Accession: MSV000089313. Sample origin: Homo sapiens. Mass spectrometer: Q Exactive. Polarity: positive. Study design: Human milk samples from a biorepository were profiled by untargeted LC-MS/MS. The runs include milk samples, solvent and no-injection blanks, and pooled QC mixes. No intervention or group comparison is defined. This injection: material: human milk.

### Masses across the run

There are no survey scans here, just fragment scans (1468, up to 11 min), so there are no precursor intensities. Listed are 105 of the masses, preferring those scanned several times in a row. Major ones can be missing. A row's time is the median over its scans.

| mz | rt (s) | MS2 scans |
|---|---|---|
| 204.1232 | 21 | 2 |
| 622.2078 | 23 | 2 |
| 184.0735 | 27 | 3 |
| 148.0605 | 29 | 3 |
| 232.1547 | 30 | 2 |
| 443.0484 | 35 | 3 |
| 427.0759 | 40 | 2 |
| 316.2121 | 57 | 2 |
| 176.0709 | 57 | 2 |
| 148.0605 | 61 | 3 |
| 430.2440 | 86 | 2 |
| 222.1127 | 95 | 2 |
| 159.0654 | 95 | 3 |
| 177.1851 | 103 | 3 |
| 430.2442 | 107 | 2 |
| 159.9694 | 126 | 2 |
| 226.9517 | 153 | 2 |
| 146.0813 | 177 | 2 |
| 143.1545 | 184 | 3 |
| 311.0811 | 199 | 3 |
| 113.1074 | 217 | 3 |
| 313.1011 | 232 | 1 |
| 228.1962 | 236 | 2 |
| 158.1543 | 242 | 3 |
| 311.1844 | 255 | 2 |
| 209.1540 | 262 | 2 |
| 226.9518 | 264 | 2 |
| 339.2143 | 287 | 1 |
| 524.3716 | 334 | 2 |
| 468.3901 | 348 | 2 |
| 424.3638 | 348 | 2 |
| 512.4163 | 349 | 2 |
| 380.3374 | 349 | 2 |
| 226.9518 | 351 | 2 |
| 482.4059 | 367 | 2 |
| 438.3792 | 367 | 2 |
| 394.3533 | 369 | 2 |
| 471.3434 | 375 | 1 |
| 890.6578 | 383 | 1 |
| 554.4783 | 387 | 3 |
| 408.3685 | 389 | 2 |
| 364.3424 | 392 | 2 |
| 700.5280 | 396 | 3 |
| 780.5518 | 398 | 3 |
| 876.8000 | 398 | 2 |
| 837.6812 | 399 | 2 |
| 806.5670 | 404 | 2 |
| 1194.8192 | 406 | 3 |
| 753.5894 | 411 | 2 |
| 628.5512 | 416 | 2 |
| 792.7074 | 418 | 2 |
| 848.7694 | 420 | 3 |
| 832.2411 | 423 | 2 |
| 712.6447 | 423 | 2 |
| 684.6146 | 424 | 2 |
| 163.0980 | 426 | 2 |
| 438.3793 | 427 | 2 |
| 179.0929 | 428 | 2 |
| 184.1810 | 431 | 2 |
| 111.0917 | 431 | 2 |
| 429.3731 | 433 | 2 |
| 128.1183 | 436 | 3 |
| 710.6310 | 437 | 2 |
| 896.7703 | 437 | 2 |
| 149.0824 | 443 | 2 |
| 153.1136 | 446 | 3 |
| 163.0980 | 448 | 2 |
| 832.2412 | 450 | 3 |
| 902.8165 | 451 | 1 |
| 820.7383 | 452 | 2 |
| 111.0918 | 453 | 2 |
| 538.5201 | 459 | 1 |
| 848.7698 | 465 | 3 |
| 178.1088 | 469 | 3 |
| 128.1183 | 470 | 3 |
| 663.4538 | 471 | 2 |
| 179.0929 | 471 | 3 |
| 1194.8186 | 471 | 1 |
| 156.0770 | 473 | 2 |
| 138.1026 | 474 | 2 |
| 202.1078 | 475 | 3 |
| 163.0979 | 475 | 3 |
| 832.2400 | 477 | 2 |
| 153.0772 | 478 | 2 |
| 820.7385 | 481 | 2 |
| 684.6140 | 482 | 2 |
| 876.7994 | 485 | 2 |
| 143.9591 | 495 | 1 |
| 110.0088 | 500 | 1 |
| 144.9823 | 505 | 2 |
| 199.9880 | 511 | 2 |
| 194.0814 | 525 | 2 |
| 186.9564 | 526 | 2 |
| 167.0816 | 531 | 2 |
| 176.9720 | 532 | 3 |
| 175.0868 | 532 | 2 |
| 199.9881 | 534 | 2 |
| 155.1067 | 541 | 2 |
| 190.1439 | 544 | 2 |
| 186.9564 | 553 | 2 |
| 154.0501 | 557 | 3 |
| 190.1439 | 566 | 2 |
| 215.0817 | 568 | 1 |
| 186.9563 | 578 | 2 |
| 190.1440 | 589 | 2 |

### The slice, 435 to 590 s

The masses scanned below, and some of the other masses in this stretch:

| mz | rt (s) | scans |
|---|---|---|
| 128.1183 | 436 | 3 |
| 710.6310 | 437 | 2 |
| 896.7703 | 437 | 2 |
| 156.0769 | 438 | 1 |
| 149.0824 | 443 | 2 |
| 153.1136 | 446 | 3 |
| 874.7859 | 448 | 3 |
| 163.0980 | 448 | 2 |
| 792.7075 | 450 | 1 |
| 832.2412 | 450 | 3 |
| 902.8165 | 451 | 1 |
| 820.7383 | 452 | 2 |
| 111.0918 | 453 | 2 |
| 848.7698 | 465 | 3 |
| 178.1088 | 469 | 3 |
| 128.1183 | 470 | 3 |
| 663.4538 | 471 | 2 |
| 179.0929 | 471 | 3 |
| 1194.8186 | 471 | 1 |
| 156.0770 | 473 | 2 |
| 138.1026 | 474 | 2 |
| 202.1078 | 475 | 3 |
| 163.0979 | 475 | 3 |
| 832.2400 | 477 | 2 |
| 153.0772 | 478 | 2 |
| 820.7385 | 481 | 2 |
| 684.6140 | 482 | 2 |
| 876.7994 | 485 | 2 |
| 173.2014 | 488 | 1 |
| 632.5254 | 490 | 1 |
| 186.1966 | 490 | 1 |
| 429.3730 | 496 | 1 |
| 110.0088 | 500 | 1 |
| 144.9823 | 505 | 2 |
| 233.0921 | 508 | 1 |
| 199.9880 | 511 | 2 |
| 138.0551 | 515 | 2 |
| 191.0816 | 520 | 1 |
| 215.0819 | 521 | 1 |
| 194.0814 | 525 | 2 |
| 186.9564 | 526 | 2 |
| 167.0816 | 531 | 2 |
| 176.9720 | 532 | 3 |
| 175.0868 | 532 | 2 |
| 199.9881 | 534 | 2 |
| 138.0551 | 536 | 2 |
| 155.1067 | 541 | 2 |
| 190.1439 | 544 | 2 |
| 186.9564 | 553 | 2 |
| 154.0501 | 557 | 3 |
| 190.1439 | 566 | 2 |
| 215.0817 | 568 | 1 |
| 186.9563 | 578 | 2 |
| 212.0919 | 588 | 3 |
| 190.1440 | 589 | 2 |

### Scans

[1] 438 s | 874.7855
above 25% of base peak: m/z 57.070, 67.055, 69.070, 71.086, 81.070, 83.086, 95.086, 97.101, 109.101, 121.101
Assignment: Lipid: TG 52:3 (C55H100O6, [M+NH4]+).
Assigned peaks:
  57.070 = C4H9+
  67.055 = C5H7+
  69.070 = C5H9+
  71.086 = C5H11+
  81.070 = C6H9+
  83.086 = C6H11+
  95.086 = C7H11+
  97.101 = C7H13+
  109.101 = C8H13+
  121.101 = C9H13+

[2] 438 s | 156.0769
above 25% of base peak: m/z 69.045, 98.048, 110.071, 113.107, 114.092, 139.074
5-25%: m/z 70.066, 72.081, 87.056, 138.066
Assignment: C6H10N3O2+; most likely C6H9N3O2 as [M+H]+. No structure assigned. (p = 0.87).
Assigned peaks:
  69.045 = C3H5N2+ (loss of C3H5NO2)
  70.066 = C4H8N+ (loss of C2H2N2O2)
  72.081 = C4H10N+ (loss of C2N2O2)
  87.056 = C3H7N2O+ (loss of C3H3NO)
  110.071 = C5H8N3+ (loss of CH2O2)
  138.066 = C6H8N3O+ (loss of H2O)
  139.074 = C6H9N3O+•

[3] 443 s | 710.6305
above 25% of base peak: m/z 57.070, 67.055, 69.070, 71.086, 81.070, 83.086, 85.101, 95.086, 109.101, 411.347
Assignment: triacylglycerol; TG 40:1; C43H80O6; [M+NH4]+.
Assigned peaks:
  57.070 = C4H9+
  67.055 = C5H7+
  69.070 = C5H9+
  71.086 = C5H11+
  81.070 = C6H9+
  83.086 = C6H11+
  85.101 = C6H13+
  95.086 = C7H11+
  109.101 = C8H13+
  411.347 = C25H47O4+

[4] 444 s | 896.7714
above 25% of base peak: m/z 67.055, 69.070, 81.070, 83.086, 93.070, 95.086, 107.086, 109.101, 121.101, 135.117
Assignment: Ion formula probably C57H102NO6+.
Assigned peaks:
  67.055 = C5H7+
  69.070 = C5H9+
  81.070 = C6H9+
  83.086 = C6H11+
  93.070 = C7H9+
  95.086 = C7H11+
  107.086 = C8H11+
  109.101 = C8H13+
  121.101 = C9H13+
  135.117 = C10H15+

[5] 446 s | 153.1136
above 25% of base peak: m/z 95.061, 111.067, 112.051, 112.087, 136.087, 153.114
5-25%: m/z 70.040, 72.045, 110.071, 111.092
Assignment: The ion is C7H13N4+. (p = 0.99).
Assigned peaks:
  95.061 = C5H7N2+ (loss of C2H6N2)
  110.071 = C5H8N3+ (loss of C2H5N)
  111.067 = C4H7N4+ (loss of C3H6)
  111.092 = C6H11N2+ (loss of CH2N2)
  112.087 = C5H10N3+ (loss of C2H3N)
  136.087 = C7H10N3+ (loss of NH3)
  153.114 = C7H13N4+ precursor

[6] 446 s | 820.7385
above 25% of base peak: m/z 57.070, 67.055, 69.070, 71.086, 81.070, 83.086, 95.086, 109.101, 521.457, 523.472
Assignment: [M+NH4]+ of TG 48:2, C51H94O6 (rule-based lipid annotation). Sum composition; the individual chains are not resolved.
Assigned peaks:
  57.070 = C4H9+
  67.055 = C5H7+
  69.070 = C5H9+
  71.086 = C5H11+
  81.070 = C6H9+
  83.086 = C6H11+
  95.086 = C7H11+
  109.101 = C8H13+
  521.457 = C33H61O4+
  523.472 = C33H63O4+

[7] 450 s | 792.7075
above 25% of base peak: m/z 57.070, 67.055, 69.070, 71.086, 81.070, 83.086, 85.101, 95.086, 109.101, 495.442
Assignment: Ion formula probably C49H94NO6+.
Assigned peaks:
  57.070 = C4H9+
  67.055 = C5H7+
  69.070 = C5H9+
  71.086 = C5H11+
  81.070 = C6H9+
  83.086 = C6H11+
  85.101 = C6H13+
  95.086 = C7H11+
  109.101 = C8H13+
  495.442 = C31H59O4+

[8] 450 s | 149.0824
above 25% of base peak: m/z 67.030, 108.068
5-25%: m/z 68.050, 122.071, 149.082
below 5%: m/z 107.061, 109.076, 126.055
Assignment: The ion is C7H9N4+. (p = 1.00).
Assigned peaks:
  67.030 = C3H3N2+ (loss of C4H6N2)
  68.050 = C4H6N+ (loss of C3H3N3)
  107.061 = C6H7N2+ (loss of CH2N2)
  108.068 = C6H8N2+•
  122.071 = C6H8N3+ (loss of HCN)
  149.082 = C7H9N4+ precursor

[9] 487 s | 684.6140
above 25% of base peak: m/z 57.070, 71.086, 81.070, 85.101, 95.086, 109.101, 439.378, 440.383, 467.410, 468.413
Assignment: triacylglycerol; TG 38:0; C41H78O6; [M+NH4]+.
Assigned peaks:
  57.070 = C4H9+
  71.086 = C5H11+
  81.070 = C6H9+
  85.101 = C6H13+
  95.086 = C7H11+
  109.101 = C8H13+
  439.378 = C27H51O4+
  467.410 = C29H55O4+

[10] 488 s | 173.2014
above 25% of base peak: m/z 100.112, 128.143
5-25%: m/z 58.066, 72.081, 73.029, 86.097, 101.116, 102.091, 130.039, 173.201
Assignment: C10H25N2+; most likely C10H24N2 as [M+H]+. No structure assigned. (p = 0.98). Class: Organonitrogen compounds.
Assigned peaks:
  58.066 = C3H8N+
  72.081 = C4H10N+
  86.097 = C5H12N+ (loss of C5H13N)
  100.112 = C6H14N+ (loss of C4H11N)
  128.143 = C8H18N+ (loss of C2H7N)
  173.201 = C10H25N2+ precursor

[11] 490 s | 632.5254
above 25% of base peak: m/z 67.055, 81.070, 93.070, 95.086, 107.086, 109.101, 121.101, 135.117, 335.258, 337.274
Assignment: Ion formula probably C39H70NO5+.
Assigned peaks:
  67.055 = C5H7+
  81.070 = C6H9+
  93.070 = C7H9+
  95.086 = C7H11+
  107.086 = C8H11+
  109.101 = C8H13+
  121.101 = C9H13+
  135.117 = C10H15+
  335.258 = C21H35O3+
  337.274 = C21H37O3+

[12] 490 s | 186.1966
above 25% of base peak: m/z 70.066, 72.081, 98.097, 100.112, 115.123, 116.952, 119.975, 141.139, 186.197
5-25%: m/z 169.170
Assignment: C10H24N3+; most likely C10H23N3 as [M+H]+. No structure assigned. (p = 0.85).
Assigned peaks:
  70.066 = C4H8N+
  72.081 = C4H10N+
  98.097 = C6H12N+ (loss of C4H12N2)
  100.112 = C6H14N+ (loss of C4H10N2)
  115.123 = C6H15N2+ (loss of C4H9N)
  141.139 = C8H17N2+ (loss of C2H7N)
  169.170 = C10H21N2+ (loss of NH3)
  186.197 = C10H24N3+ precursor

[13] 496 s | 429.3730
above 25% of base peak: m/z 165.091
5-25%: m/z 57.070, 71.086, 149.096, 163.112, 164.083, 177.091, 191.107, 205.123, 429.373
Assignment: The ion is C29H49O2+. (p = 0.98). Class: Prenol lipids.
Structure candidates for C29H48O2 [M+H]+, most likely first:
  Cc1c(C)c2c(c(C)c1O)CCC(C)(C=CCC(C)CCCC(C)CCCC(C)C)O2, p=0.26
  other, p=0.74
Assigned peaks:
  57.070 = C4H9+
  71.086 = C5H11+
  149.096 = C10H13O+
  163.112 = C11H15O+
  164.083 = C10H12O2+•
  165.091 = C10H13O2+
  177.091 = C11H13O2+
  191.107 = C12H15O2+
  205.123 = C13H17O2+
  429.373 = C29H49O2+ precursor

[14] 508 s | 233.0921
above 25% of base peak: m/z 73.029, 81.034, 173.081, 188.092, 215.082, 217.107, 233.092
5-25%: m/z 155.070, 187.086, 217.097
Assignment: The ion is C12H13N2O3+. (p = 0.94).
Assigned peaks:
  73.029 = C3H5O2+
  81.034 = C5H5O+
  155.070 = C8H11O3+ (loss of C4H2N2)
  187.086 = C11H11N2O+ (loss of CH2O2)
  215.082 = C12H11N2O2+ (loss of H2O)
  233.092 = C12H13N2O3+ precursor

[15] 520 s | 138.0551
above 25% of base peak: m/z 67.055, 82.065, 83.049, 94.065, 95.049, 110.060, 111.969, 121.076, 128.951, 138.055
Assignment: The ion is C7H8NO2+. (p = 0.99).
Assigned peaks:
  67.055 = C5H7+ (loss of C2HNO2)
  82.065 = C5H8N+ (loss of C2O2)
  83.049 = C5H7O+ (loss of C2HNO)
  94.065 = C6H8N+ (loss of CO2)
  95.049 = C6H7O+ (loss of HNCO)
  110.060 = C6H8NO+ (loss of CO)
  138.055 = C7H8NO2+ precursor

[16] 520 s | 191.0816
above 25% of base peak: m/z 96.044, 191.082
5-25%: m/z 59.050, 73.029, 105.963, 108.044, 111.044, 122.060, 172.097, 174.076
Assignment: The ion is C10H11N2O2+. (p = 1.00).
Assigned peaks:
  59.050 = C3H7O+
  73.029 = C3H5O2+
  96.044 = C5H6NO+ (loss of C5H5NO)
  108.044 = C6H6NO+ (loss of C4H5NO)
  111.044 = C6H7O2+ (loss of C4H4N2)
  122.060 = C7H8NO+ (loss of C3H3NO)
  191.082 = C10H11N2O2+ precursor

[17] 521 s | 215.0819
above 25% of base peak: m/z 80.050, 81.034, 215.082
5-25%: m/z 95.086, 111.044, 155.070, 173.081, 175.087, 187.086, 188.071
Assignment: The ion is C12H11N2O2+. (p = 0.98).
Assigned peaks:
  80.050 = C5H6N+
  81.034 = C5H5O+
  111.044 = C6H7O2+
  187.086 = C11H11N2O+ (loss of CO)
  188.071 = C11H10NO2+ (loss of HCN)
  215.082 = C12H11N2O2+ precursor

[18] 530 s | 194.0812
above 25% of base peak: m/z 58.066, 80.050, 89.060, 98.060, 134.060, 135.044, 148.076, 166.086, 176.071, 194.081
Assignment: The ion is C10H12NO3+. (p = 0.99).
Assigned peaks:
  58.066 = C3H8N+
  80.050 = C5H6N+
  89.060 = C4H9O2+
  98.060 = C5H8NO+ (loss of C5H4O2)
  134.060 = C8H8NO+ (loss of C2H4O2)
  135.044 = C8H7O2+ (loss of C2H5NO)
  148.076 = C9H10NO+ (loss of CH2O2)
  166.086 = C9H12NO2+ (loss of CO)
  176.071 = C10H10NO2+ (loss of H2O)
  194.081 = C10H12NO3+ precursor

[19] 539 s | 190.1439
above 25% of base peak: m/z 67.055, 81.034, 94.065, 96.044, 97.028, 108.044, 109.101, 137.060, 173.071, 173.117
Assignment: The ion is C9H20NO3+. (p = 0.99).
Assigned peaks:
  67.055 = C5H7+
  81.034 = C5H5O+
  97.028 = C5H5O2+
  109.101 = C8H13+
  173.117 = C9H17O3+ (loss of NH3)

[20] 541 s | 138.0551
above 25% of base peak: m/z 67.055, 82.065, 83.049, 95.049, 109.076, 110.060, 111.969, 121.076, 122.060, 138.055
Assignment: The ion is C7H8NO2+. (p = 0.99).
Assigned peaks:
  67.055 = C5H7+ (loss of C2HNO2)
  82.065 = C5H8N+ (loss of C2O2)
  83.049 = C5H7O+ (loss of C2HNO)
  95.049 = C6H7O+ (loss of HNCO)
  110.060 = C6H8NO+ (loss of CO)
  138.055 = C7H8NO2+ precursor

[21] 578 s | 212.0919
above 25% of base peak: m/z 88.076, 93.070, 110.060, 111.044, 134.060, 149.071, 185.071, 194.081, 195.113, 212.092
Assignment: The ion is C10H14NO4+. (p = 0.99).
Structure candidates for C10H13NO4 [M+H]+, most likely first:
  4-[2-formyl-5-(hydroxymethyl)pyrrol-1-yl]butanoic acid, O=Cc1ccc(CO)n1CCCC(=O)O, p=0.09
  2-pyrrol-1-ylhexanedioic acid, O=C(O)CCCC(C(=O)O)n1cccc1, p=0.05
  other, p=0.86
Assigned peaks:
  88.076 = C4H10NO+
  93.070 = C7H9+
  110.060 = C6H8NO+
  111.044 = C6H7O2+
  134.060 = C8H8NO+ (loss of C2H6O3)
  194.081 = C10H12NO3+ (loss of H2O)
  212.092 = C10H14NO4+ precursor

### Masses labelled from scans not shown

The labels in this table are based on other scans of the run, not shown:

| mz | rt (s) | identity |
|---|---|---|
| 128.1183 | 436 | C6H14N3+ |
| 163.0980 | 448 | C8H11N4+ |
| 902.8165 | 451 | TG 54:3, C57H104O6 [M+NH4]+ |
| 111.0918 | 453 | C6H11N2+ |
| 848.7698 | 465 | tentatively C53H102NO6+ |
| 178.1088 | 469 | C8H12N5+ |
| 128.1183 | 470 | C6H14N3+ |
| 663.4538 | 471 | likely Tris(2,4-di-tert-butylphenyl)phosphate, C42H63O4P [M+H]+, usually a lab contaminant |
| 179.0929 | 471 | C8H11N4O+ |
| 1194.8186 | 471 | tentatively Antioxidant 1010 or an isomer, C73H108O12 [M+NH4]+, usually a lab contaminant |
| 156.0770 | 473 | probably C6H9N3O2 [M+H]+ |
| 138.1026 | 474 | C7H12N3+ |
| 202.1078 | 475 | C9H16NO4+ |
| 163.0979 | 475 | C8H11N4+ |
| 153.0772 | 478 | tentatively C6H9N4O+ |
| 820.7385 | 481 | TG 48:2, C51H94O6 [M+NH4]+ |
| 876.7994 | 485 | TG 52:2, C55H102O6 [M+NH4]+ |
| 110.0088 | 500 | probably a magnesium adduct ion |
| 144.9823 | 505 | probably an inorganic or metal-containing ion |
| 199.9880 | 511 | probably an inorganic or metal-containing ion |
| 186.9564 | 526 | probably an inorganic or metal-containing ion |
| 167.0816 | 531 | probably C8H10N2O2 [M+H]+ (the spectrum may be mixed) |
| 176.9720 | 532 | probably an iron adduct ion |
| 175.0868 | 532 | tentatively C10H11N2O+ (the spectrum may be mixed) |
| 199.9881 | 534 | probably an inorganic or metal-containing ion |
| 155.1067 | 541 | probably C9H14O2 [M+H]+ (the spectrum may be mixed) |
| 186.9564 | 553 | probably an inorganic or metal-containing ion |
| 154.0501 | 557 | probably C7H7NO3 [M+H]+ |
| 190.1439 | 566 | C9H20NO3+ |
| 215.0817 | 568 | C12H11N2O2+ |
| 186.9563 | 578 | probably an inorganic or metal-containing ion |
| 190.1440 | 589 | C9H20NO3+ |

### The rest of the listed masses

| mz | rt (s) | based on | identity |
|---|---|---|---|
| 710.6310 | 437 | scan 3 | TG 40:1, C43H80O6 [M+NH4]+ |
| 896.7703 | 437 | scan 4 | tentatively C57H102NO6+ |
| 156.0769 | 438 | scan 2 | probably C6H9N3O2 [M+H]+ |
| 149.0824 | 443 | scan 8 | C7H9N4+ |
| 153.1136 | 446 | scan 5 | C7H13N4+ |
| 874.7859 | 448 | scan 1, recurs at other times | TG 52:3, C55H100O6 [M+NH4]+ (perhaps background, or a peak's tail) |
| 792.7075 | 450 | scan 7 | tentatively C49H94NO6+ |
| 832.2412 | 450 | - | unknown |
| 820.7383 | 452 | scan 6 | TG 48:2, C51H94O6 [M+NH4]+ |
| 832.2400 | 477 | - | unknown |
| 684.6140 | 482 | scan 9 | TG 38:0, C41H78O6 [M+NH4]+ |
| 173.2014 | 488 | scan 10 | probably C10H24N2 [M+H]+ |
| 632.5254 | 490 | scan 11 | tentatively C39H70NO5+ |
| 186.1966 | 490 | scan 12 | probably C10H23N3 [M+H]+ |
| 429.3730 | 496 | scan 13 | C29H49O2+ |
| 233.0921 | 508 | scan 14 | C12H13N2O3+ |
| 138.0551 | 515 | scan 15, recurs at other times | C7H8NO2+ (perhaps background, or a peak's tail) |
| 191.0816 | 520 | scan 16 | C10H11N2O2+ |
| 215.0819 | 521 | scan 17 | C12H11N2O2+ |
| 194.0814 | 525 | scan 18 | C10H12NO3+ |
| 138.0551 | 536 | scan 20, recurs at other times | C7H8NO2+ (perhaps background, or a peak's tail) |
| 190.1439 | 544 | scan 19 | C9H20NO3+ |
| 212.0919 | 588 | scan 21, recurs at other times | C10H14NO4+ (perhaps background, or a peak's tail) |